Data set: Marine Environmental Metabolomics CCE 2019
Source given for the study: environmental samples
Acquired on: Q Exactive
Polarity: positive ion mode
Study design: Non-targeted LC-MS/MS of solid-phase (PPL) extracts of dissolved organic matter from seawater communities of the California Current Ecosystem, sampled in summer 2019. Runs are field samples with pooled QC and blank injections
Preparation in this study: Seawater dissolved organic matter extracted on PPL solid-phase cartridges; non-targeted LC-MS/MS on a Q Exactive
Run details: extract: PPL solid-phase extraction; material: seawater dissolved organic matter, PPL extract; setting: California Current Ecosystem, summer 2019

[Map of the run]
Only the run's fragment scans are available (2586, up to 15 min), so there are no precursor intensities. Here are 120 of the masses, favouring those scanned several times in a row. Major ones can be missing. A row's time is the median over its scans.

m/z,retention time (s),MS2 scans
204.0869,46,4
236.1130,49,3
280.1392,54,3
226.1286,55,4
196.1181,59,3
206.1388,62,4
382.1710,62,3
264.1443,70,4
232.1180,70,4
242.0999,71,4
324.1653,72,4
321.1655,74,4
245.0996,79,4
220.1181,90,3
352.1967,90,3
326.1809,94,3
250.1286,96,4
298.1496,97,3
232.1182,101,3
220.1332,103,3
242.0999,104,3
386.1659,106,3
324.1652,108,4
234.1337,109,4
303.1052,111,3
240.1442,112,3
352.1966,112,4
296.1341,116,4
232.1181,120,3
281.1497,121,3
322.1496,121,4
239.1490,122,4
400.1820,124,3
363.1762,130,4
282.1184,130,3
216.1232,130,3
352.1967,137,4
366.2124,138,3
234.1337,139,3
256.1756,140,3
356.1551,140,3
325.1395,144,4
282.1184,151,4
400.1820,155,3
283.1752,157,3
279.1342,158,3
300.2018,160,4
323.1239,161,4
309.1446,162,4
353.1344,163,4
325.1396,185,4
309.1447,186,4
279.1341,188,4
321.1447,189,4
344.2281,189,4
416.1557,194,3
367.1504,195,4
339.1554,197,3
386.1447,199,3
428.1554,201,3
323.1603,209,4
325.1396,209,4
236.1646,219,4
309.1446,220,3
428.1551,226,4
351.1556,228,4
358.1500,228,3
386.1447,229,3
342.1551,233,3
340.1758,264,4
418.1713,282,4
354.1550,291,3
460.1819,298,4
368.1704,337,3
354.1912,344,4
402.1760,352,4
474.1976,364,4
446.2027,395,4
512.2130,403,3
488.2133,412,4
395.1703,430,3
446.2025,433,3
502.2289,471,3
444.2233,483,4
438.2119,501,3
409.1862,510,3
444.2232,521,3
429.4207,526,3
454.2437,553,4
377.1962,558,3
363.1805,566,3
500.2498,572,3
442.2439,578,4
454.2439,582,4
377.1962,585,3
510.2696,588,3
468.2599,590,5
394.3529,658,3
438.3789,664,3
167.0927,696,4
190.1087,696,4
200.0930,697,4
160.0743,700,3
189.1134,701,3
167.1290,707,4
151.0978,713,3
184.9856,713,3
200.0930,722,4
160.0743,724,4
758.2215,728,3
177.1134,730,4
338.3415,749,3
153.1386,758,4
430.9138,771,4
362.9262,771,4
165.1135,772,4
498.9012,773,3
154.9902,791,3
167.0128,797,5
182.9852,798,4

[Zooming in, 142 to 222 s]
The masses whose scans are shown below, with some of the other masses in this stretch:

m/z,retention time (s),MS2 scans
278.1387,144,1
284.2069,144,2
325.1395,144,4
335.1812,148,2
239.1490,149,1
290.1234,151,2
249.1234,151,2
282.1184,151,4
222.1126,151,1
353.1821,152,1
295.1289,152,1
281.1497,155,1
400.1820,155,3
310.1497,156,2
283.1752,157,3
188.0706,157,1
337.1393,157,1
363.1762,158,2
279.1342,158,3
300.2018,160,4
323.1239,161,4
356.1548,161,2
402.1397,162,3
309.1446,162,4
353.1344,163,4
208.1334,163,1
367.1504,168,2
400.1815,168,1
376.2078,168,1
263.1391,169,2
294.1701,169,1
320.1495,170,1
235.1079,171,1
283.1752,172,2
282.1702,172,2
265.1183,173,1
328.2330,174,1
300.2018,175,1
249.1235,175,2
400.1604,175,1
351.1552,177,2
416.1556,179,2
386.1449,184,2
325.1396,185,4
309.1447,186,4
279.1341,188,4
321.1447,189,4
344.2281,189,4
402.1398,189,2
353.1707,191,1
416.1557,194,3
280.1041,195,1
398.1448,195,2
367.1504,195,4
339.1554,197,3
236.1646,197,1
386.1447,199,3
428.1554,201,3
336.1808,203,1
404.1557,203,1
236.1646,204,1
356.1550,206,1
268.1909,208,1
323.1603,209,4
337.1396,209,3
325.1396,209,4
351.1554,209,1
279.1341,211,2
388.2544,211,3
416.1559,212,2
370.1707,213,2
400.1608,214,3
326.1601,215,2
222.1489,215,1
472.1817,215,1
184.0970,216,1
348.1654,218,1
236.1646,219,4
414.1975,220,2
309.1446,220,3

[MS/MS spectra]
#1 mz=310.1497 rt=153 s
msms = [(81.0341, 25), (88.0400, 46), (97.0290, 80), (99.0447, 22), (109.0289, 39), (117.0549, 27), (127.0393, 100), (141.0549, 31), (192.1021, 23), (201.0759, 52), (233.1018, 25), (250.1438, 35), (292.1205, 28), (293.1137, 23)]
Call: Composition C12H24NO8+; not identified further. (p = 0.97).
Peak assignments: 233.1018 C10H17O6+ (C2H7NO2 lost); 201.0759 C9H13O5+; 192.1021 C11H14NO2+; 141.0549 C7H9O3+; 127.0393 C6H7O3+; 117.0549 C5H9O3+; 109.0289 C6H5O2+; 99.0447 C5H7O2+; 97.0290 C5H5O2+; 81.0341 C5H5O+

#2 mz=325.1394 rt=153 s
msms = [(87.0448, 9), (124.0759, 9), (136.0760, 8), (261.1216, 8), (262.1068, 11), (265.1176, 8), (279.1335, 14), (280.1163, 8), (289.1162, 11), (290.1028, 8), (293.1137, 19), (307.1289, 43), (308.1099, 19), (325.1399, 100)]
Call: Composition C15H21N2O6+; not identified further. (p = 0.99).
Peak assignments: 325.1399 precursor; 307.1289 C15H19N2O5+ (H2O lost); 293.1137 C14H17N2O5+ (CH4O lost); 290.1028 C15H16NO5+ (H2O + NH3 lost); 136.0760 C8H10NO+; 124.0759 C7H10NO+; 87.0448 C4H7O2+

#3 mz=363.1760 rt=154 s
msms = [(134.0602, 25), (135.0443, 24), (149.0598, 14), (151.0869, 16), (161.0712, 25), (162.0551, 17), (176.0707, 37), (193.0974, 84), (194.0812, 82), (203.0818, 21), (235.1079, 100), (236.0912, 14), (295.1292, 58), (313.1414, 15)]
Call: Likely formula C15H26N2O8 ([M+H]+, ion C15H27N2O8+). (p = 0.87).
Chance of each structure for C15H26N2O8 [M+H]+: 13% COC(=O)C1(OC)CC(O)C(NC(C)=O)C(C(NC(C)=O)C(C)O)O1 (in silico); 87% not listed
Peak assignments: 313.1414 C14H21N2O6+; 295.1292 C14H19N2O5+; 235.1079 C12H15N2O3+; 194.0812 C10H12NO3+; 193.0974 C10H13N2O2+; 176.0707 C10H10NO2+; 162.0551 C9H8NO2+; 161.0712 C9H9N2O+; 151.0869 C8H11N2O+; 149.0598 C9H9O2+; 135.0443 C8H7O2+; 134.0602 C8H8NO+

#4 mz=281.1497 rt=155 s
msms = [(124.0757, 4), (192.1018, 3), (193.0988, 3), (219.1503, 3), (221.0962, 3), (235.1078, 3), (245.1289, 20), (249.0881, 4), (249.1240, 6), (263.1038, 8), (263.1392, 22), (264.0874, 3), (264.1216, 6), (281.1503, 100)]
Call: Composition C14H21N2O4+; not identified further. (p = 0.91).
Peak assignments: 281.1503 precursor; 263.1392 C14H19N2O3+ (H2O lost); 249.1240 C13H17N2O3+ (CH4O lost); 245.1289 C14H17N2O2+ (2 H2O lost); 235.1078 C12H15N2O3+ (C2H6O lost); 219.1503 C13H19N2O+ (CH2O3 lost); 192.1018 C11H14NO2+ (C3H7NO2 lost); 124.0757 C7H10NO+

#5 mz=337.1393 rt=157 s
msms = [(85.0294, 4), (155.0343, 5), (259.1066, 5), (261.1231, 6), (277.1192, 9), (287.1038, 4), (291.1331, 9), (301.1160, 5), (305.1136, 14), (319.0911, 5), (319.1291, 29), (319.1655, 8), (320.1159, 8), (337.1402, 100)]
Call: Composition C16H21N2O6+; not identified further. (p = 0.99).
Peak assignments: 337.1402 precursor; 319.1291 C16H19N2O5+ (H2O lost); 305.1136 C15H17N2O5+ (CH4O lost); 287.1038 C15H15N2O4+; 277.1192 C14H17N2O4+ (C2H4O2 lost); 259.1066 C11H17NO6+•; 155.0343 C7H7O4+; 85.0294 C4H5O2+

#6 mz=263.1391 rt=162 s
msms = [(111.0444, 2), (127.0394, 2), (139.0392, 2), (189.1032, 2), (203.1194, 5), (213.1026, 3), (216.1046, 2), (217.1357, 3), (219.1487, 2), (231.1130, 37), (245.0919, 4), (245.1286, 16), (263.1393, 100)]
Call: Composition C14H19N2O3+; not identified further. (p = 1.00).
Peak assignments: 263.1393 precursor; 245.1286 C14H17N2O2+ (H2O lost); 231.1130 C13H15N2O2+ (CH4O lost); 213.1026 C13H13N2O+; 203.1194 C12H15N2O+ (C2H4O2 lost); 189.1032 C11H13N2O+ (C3H6O2 lost); 139.0392 C7H7O3+; 127.0394 C6H7O3+; 111.0444 C6H7O2+

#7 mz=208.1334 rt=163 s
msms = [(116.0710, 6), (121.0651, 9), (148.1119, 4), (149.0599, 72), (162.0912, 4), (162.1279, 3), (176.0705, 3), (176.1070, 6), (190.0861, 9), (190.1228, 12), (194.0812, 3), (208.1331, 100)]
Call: Composition C12H18NO2+; not identified further. (p = 0.98).
Peak assignments: 208.1331 precursor; 190.1228 C12H16NO+ (H2O lost); 176.1070 C11H14NO+ (CH4O lost); 162.1279 C11H16N+ (CH2O2 lost); 162.0912 C10H12NO+ (C2H6O lost); 149.0599 C9H9O2+ (C3H9N lost); 148.1119 C10H14N+ (C2H4O2 lost); 121.0651 C8H9O+ (C4H9NO lost); 116.0710 C5H10NO2+ (C7H8 lost)

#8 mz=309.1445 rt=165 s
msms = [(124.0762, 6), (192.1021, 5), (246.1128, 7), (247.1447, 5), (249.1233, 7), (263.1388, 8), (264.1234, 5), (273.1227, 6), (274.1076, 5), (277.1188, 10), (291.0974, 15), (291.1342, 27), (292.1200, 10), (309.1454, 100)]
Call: Composition C15H21N2O5+; not identified further. (p = 1.00).
Peak assignments: 309.1454 precursor; 292.1200 C15H18NO5+ (NH3 lost); 291.1342 C15H19N2O4+ (H2O lost); 277.1188 C14H17N2O4+ (CH4O lost); 274.1076 C15H16NO4+ (H2O + NH3 lost); 264.1234 C14H18NO4+ (CH3NO lost); 249.1233 C13H17N2O3+ (C2H4O2 lost); 247.1447 C14H19N2O2+ (CH2O3 lost); 246.1128 C14H16NO3+ (CH5NO2 lost); 192.1021 C11H14NO2+; 124.0762 C7H10NO+

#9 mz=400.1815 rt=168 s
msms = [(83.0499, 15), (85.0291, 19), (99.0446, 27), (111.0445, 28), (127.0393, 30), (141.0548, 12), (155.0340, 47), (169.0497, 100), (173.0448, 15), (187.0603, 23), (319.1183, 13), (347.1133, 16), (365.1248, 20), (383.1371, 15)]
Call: Likely formula C15H26O11 ([M+NH4]+, ion C15H30NO11+). (p = 0.97).
Peak assignments: 187.0603 C8H11O5+; 173.0448 C7H9O5+; 169.0497 C8H9O4+; 155.0340 C7H7O4+; 141.0548 C7H9O3+; 127.0393 C6H7O3+; 111.0445 C6H7O2+; 99.0446 C5H7O2+; 85.0291 C4H5O2+; 83.0499 C5H7O+

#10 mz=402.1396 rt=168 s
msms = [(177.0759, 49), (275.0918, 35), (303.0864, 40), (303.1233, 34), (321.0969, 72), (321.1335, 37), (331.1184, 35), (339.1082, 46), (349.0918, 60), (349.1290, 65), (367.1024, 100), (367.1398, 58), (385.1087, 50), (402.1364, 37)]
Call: Likely formula C17H20O10 ([M+NH4]+, ion C17H24NO10+). (p = 0.94).
Peak assignments: 402.1364 precursor; 367.1024 C17H19O9+ (H2O + NH3 lost); 349.0918 C17H17O8+ (2 H2O + NH3 lost); 339.1082 C16H19O8+ (CH5NO2 lost); 321.0969 C16H17O7+; 303.0864 C16H15O6+; 275.0918 C15H15O5+; 177.0759 C7H13O5+

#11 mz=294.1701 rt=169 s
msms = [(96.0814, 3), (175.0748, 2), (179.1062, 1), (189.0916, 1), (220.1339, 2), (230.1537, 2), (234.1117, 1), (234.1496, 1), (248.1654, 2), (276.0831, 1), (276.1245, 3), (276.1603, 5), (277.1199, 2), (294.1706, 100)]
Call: Composition C16H24NO4+; not identified further. (p = 0.95).
Peak assignments: 294.1706 precursor; 276.1603 C16H22NO3+ (H2O lost); 248.1654 C15H22NO2+ (CH2O2 lost); 234.1496 C14H20NO2+ (C2H4O2 lost); 220.1339 C13H18NO2+ (C3H6O2 lost); 189.0916 C12H13O2+; 96.0814 C6H10N+

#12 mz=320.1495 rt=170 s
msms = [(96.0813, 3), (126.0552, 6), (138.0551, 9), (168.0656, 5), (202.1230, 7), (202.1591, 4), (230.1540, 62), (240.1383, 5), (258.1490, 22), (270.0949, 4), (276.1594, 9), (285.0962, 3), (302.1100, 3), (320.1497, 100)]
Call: Likely formula C17H21NO5 ([M+H]+, ion C17H22NO5+). (p = 0.85).
Peak assignments: 320.1497 precursor; 276.1594 C16H22NO3+ (CO2 lost); 258.1490 C16H20NO2+ (CH2O3 lost); 240.1383 C16H18NO+ (CH4O4 lost); 230.1540 C15H20NO+ (C2H2O4 lost); 202.1591 C14H20N+; 202.1230 C13H16NO+; 168.0656 C8H10NO3+; 138.0551 C7H8NO2+; 126.0552 C6H8NO2+; 96.0813 C6H10N+

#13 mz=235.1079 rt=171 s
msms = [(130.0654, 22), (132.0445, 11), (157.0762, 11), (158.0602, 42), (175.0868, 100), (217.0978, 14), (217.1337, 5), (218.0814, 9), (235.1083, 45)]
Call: Composition C12H15N2O3+; not identified further. (p = 1.00).
Peak assignments: 235.1083 precursor; 218.0814 C12H12NO3+ (NH3 lost); 217.0978 C12H13N2O2+ (H2O lost); 175.0868 C10H11N2O+ (C2H4O2 lost); 158.0602 C10H8NO+ (C2H7NO2 lost); 157.0762 C10H9N2+ (C2H6O3 lost); 132.0445 C8H6NO+; 130.0654 C9H8N+

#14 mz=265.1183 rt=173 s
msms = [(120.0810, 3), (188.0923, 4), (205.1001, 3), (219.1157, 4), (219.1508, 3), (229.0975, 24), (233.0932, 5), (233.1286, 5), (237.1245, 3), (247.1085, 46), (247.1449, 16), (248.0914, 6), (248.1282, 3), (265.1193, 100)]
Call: Composition C13H17N2O4+; not identified further. (p = 0.99).
Peak assignments: 265.1193 precursor; 247.1085 C13H15N2O3+ (H2O lost); 237.1245 C12H17N2O3+ (CO lost); 233.0932 C12H13N2O3+ (CH4O lost); 229.0975 C13H13N2O2+ (2 H2O lost); 188.0923 C8H14NO4+ (C5H3N lost); 120.0810 C8H10N+

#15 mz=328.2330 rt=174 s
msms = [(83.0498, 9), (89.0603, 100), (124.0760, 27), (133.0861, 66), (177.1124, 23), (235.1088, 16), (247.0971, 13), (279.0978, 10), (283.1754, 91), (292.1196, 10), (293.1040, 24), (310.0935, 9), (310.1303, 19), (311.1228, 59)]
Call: Composition C14H34NO7+; not identified further. (p = 0.99). Class: Organooxygen compounds.
Peak assignments: 283.1754 C12H27O7+ (C2H7N lost); 177.1124 C8H17O4+; 133.0861 C6H13O3+; 89.0603 C4H9O2+; 83.0498 C5H7O+

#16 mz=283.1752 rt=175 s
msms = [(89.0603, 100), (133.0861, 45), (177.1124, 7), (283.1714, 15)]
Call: Putatively Hexaethylene glycol (C12H26O7, [M+H]+): OCCOCCOCCOCCOCCOCCO. Class: Organic oxygen compounds / Organooxygen compounds.
Peak assignments: 177.1124 C8H17O4+ from *CCOCCOCCOCCO; 133.0861 C6H13O3+ from *CCOCCOCCO; 89.0603 C4H9O2+ from *CCOCCO

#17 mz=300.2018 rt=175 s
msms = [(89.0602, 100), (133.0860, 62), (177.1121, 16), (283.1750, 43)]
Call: Elutes with scan 16, and together they fit one molecule, C12H26O7, as [M+H]+ there and [M+NH4]+ here. C12H26O7, seen as [M+NH4]+; assigned to Hexaethylene glycol, OCCOCCOCCOCCOCCOCCO. (p = 0.95). Class: Organooxygen compounds.
Chance of each structure for C12H26O7 [M+NH4]+: 95% Hexaethylene glycol, OCCOCCOCCOCCOCCOCCO; 5% not listed
Peak assignments: 133.0860 C6H13O3+ from *CCOCCOCCO; 89.0602 C4H9O2+ from *CCOCCO

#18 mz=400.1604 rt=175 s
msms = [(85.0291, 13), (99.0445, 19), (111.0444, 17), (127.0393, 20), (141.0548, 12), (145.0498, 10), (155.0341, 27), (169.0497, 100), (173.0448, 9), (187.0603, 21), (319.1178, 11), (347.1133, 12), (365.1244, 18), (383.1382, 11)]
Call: Likely formula C18H22O9 ([M+NH4]+, ion C18H26NO9+). (p = 0.98).
Peak assignments: 365.1244 C18H21O8+ (H2O + NH3 lost); 347.1133 C18H19O7+ (2 H2O + NH3 lost); 319.1178 C17H19O6+; 187.0603 C8H11O5+; 173.0448 C7H9O5+; 169.0497 C8H9O4+; 155.0341 C7H7O4+; 145.0498 C6H9O4+; 141.0548 C7H9O3+; 127.0393 C6H7O3+; 111.0444 C6H7O2+; 99.0445 C5H7O2+; 85.0291 C4H5O2+

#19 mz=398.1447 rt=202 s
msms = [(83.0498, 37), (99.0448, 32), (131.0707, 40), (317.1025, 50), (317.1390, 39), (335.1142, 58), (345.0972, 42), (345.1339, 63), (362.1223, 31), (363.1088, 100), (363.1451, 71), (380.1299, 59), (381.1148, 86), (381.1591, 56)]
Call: Composition C18H24NO9+; not identified further. (p = 0.99).
Peak assignments: 363.1088 C18H19O8+ (H2O + NH3 lost); 345.0972 C18H17O7+ (2 H2O + NH3 lost); 335.1142 C17H19O7+ (CH5NO2 lost); 317.1025 C17H17O6+; 131.0707 C6H11O3+; 99.0448 C5H7O2+; 83.0498 C5H7O+

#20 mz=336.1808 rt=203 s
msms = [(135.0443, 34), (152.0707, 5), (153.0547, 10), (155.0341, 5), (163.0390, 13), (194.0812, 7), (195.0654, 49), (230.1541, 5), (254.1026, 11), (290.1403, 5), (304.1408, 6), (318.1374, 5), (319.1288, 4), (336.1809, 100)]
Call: Composition C18H26NO5+; not identified further. (p = 0.99).
Peak assignments: 336.1809 precursor; 290.1403 C16H20NO4+ (C2H6O lost); 254.1026 C12H16NO5+ (C6H10 lost); 230.1541 C15H20NO+; 195.0654 C10H11O4+; 194.0812 C10H12NO3+; 163.0390 C9H7O3+; 155.0341 C7H7O4+; 153.0547 C8H9O3+; 152.0707 C8H10NO2+; 135.0443 C8H7O2+

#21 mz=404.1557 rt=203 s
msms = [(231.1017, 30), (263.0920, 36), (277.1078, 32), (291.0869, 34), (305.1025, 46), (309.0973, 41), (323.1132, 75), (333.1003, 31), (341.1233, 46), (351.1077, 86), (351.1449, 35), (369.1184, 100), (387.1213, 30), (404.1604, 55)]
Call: Likely formula C17H22O10 ([M+NH4]+, ion C17H26NO10+). (p = 0.92).
Peak assignments: 404.1604 precursor; 369.1184 C17H21O9+ (H2O + NH3 lost); 351.1077 C17H19O8+ (2 H2O + NH3 lost); 341.1233 C16H21O8+ (CH5NO2 lost); 323.1132 C16H19O7+; 309.0973 C15H17O7+; 305.1025 C16H17O6+; 291.0869 C15H15O6+; 277.1078 C15H17O5+; 263.0920 C14H15O5+; 231.1017 C14H15O3+

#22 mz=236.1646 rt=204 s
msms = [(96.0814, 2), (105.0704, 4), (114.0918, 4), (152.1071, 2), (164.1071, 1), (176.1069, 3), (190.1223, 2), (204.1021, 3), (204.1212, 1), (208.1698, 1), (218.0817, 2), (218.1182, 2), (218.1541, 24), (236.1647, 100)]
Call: Composition C14H22NO2+; not identified further. (p = 1.00).
Peak assignments: 236.1647 precursor; 218.1541 C14H20NO+ (H2O lost); 208.1698 C13H22NO+ (CO lost); 176.1069 C11H14NO+ (C3H8O lost); 164.1071 C10H14NO+ (C4H8O lost); 152.1071 C9H14NO+ (C5H8O lost); 114.0918 C6H12NO+; 105.0704 C8H9+; 96.0814 C6H10N+

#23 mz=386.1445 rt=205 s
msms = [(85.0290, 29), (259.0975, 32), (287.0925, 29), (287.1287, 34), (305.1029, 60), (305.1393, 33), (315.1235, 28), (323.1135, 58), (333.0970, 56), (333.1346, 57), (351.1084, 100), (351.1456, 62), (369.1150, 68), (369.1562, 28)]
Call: Composition C17H24NO9+; not identified further. (p = 1.00).
Peak assignments: 351.1084 C17H19O8+ (H2O + NH3 lost); 333.0970 C17H17O7+ (2 H2O + NH3 lost); 323.1135 C16H19O7+ (CH5NO2 lost); 305.1029 C16H17O6+; 287.0925 C16H15O5+; 259.0975 C15H15O4+; 85.0290 C4H5O2+

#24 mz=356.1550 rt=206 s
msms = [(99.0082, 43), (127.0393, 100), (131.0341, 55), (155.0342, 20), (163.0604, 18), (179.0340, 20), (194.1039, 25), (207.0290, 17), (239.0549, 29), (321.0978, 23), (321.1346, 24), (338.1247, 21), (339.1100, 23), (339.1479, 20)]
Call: Composition C13H26NO10+; not identified further. (p = 0.92).
Peak assignments: 239.0549 C11H11O6+; 194.1039 C7H16NO5+; 179.0340 C9H7O4+; 163.0604 C6H11O5+; 155.0342 C7H7O4+; 131.0341 C5H7O4+; 127.0393 C6H7O3+; 99.0082 C4H3O3+

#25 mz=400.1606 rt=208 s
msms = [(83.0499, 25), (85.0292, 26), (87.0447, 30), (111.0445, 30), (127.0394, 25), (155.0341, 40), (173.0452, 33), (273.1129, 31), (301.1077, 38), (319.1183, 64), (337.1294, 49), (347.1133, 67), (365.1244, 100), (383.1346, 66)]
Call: Likely formula C18H22O9 ([M+NH4]+, ion C18H26NO9+). (p = 0.98).
Peak assignments: 383.1346 C18H23O9+ (NH3 lost); 365.1244 C18H21O8+ (H2O + NH3 lost); 347.1133 C18H19O7+ (2 H2O + NH3 lost); 337.1294 C17H21O7+ (CH5NO2 lost); 319.1183 C17H19O6+; 301.1077 C17H17O5+; 273.1129 C16H17O4+; 173.0452 C7H9O5+; 155.0341 C7H7O4+; 127.0394 C6H7O3+; 111.0445 C6H7O2+; 87.0447 C4H7O2+; 85.0292 C4H5O2+; 83.0499 C5H7O+

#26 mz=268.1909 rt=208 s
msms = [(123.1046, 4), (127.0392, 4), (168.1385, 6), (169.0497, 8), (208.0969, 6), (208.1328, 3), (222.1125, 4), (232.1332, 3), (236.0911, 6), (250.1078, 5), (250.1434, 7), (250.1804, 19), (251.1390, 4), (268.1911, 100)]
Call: Likely formula C15H25NO3 ([M+H]+, ion C15H26NO3+).

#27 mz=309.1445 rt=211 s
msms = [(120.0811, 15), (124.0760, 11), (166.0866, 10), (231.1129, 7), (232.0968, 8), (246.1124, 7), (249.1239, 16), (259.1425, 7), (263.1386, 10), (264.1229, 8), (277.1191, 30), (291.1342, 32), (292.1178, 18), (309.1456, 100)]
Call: Composition C15H21N2O5+; not identified further. (p = 0.99).
Peak assignments: 309.1456 precursor; 292.1178 C15H18NO5+ (NH3 lost); 291.1342 C15H19N2O4+ (H2O lost); 277.1191 C14H17N2O4+ (CH4O lost); 264.1229 C14H18NO4+ (CH3NO lost); 249.1239 C13H17N2O3+ (C2H4O2 lost); 246.1124 C14H16NO3+ (CH5NO2 lost); 232.0968 C13H14NO3+ (C2H7NO2 lost); 231.1129 C13H15N2O2+ (C2H6O3 lost); 166.0866 C9H12NO2+; 124.0760 C7H10NO+; 120.0811 C8H10N+

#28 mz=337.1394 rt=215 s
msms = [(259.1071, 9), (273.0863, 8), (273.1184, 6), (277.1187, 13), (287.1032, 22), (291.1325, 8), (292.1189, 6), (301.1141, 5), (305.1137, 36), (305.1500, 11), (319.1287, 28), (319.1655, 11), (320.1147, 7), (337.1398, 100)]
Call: Composition C16H21N2O6+; not identified further. (p = 0.99).
Peak assignments: 337.1398 precursor; 320.1147 C16H18NO6+ (NH3 lost); 319.1287 C16H19N2O5+ (H2O lost); 305.1137 C15H17N2O5+ (CH4O lost); 292.1189 C15H18NO5+ (CH3NO lost); 287.1032 C15H15N2O4+; 277.1187 C14H17N2O4+ (C2H4O2 lost)

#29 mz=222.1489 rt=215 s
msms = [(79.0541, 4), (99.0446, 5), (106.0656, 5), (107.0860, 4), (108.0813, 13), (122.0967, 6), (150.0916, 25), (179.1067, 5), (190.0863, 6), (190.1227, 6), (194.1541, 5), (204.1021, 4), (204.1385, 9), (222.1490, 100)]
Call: Composition C13H20NO2+; not identified further. (p = 1.00).
Peak assignments: 222.1490 precursor; 204.1385 C13H18NO+ (H2O lost); 194.1541 C12H20NO+ (CO lost); 190.1227 C12H16NO+ (CH4O lost); 179.1067 C11H15O2+ (C2H5N lost); 150.0916 C9H12NO+ (C4H8O lost); 122.0967 C8H12N+; 108.0813 C7H10N+; 107.0860 C8H11+; 106.0656 C7H8N+; 99.0446 C5H7O2+; 79.0541 C6H7+

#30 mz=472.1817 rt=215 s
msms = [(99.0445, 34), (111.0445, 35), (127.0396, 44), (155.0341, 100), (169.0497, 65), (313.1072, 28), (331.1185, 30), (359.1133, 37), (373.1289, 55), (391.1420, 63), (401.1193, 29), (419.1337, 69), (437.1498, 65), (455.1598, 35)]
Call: Composition C21H30NO11+; not identified further. (p = 0.99).
Peak assignments: 419.1337 C21H23O9+ (2 H2O + NH3 lost); 373.1289 C20H21O7+; 359.1133 C19H19O7+; 331.1185 C18H19O6+; 313.1072 C18H17O5+; 169.0497 C8H9O4+; 155.0341 C7H7O4+; 127.0396 C6H7O3+; 111.0445 C6H7O2+; 99.0445 C5H7O2+

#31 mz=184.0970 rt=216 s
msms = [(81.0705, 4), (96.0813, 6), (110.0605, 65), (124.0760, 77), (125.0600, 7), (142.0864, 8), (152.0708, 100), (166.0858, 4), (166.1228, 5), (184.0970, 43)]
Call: Likely formula C9H13NO3 ([M+H]+, ion C9H14NO3+). (p = 0.82).
Peak assignments: 184.0970 precursor; 152.0708 C8H10NO2+ (CH4O lost); 142.0864 C7H12NO2+ (C2H2O lost); 125.0600 C7H9O2+ (C2H5NO lost); 124.0760 C7H10NO+ (C2H4O2 lost); 110.0605 C6H8NO+ (C3H6O2 lost); 96.0813 C6H10N+ (C3H4O3 lost); 81.0705 C6H9+

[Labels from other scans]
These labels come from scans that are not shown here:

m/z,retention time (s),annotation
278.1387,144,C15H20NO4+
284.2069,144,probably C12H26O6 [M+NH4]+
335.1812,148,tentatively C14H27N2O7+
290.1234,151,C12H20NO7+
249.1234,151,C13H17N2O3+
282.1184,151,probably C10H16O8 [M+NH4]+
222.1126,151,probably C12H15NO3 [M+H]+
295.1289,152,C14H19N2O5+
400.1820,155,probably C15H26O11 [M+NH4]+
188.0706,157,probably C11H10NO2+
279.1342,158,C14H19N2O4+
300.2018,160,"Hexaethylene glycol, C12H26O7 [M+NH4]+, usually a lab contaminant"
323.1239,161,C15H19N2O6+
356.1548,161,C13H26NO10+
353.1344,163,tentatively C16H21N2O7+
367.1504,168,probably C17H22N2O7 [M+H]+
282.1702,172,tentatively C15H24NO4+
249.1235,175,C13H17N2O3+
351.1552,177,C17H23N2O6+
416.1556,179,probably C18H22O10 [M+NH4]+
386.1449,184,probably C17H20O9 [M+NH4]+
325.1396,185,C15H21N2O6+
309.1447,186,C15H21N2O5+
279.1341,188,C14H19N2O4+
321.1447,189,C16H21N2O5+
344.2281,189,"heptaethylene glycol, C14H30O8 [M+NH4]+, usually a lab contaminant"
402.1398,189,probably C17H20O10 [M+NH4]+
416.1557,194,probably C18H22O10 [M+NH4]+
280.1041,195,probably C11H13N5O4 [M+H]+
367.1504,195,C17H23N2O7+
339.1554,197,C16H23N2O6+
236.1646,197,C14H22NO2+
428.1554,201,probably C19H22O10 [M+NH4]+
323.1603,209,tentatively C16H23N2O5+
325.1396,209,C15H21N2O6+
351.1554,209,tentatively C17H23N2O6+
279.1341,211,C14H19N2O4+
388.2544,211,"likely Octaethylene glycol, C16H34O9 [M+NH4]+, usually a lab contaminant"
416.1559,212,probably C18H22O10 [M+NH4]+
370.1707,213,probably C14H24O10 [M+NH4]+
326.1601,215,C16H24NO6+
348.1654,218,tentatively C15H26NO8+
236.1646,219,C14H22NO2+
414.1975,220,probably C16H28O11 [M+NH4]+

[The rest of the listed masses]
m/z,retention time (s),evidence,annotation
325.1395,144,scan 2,C15H21N2O6+
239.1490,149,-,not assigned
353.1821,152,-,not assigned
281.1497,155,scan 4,C14H21N2O4+
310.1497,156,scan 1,C12H24NO8+
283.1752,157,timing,"probably [M+H]+ of the molecule that gives 300.2018 (Hexaethylene glycol), usually a lab contaminant"
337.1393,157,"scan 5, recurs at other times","C16H21N2O6+ (perhaps background, or a peak's tail)"
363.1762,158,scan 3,probably C15H26N2O8 [M+H]+
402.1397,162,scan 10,probably C17H20O10 [M+NH4]+
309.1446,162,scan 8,C15H21N2O5+
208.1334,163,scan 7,C12H18NO2+
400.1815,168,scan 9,probably C15H26O11 [M+NH4]+
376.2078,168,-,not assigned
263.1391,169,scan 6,C14H19N2O3+
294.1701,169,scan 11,C16H24NO4+
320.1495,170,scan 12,probably C17H21NO5 [M+H]+
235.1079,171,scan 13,C12H15N2O3+
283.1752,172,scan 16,"putatively Hexaethylene glycol, C12H26O7 [M+H]+, usually a lab contaminant"
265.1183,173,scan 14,C13H17N2O4+
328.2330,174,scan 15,C14H34NO7+
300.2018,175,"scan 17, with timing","probably [M+NH4]+ of the molecule that gives 283.1752 (putatively Hexaethylene glycol), usually a lab contaminant"
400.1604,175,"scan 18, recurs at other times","probably C18H22O9 [M+NH4]+ (perhaps background, or a peak's tail)"
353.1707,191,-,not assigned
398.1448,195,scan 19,C18H24NO9+
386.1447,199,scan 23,C17H24NO9+
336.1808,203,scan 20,C18H26NO5+
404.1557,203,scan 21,probably C17H22O10 [M+NH4]+
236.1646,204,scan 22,C14H22NO2+
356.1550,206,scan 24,C13H26NO10+
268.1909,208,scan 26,probably C15H25NO3 [M+H]+
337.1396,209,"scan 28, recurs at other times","C16H21N2O6+ (perhaps background, or a peak's tail)"
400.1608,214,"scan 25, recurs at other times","probably C18H22O9 [M+NH4]+ (perhaps background, or a peak's tail)"
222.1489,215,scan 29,C13H20NO2+
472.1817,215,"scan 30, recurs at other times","C21H30NO11+ (perhaps background, or a peak's tail)"
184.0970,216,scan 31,probably C9H13NO3 [M+H]+
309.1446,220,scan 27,C15H21N2O5+

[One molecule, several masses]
- At 160 s, 2 masses probably come from one molecule, Hexaethylene glycol (C12H26O7), usually a lab contaminant: 300.2018 [M+NH4]+ and 283.1752 [M+H]+.
- At 172 s, 2 masses probably come from one molecule, putatively Hexaethylene glycol (C12H26O7), usually a lab contaminant: 283.1752 [M+H]+ and 300.2018 [M+NH4]+.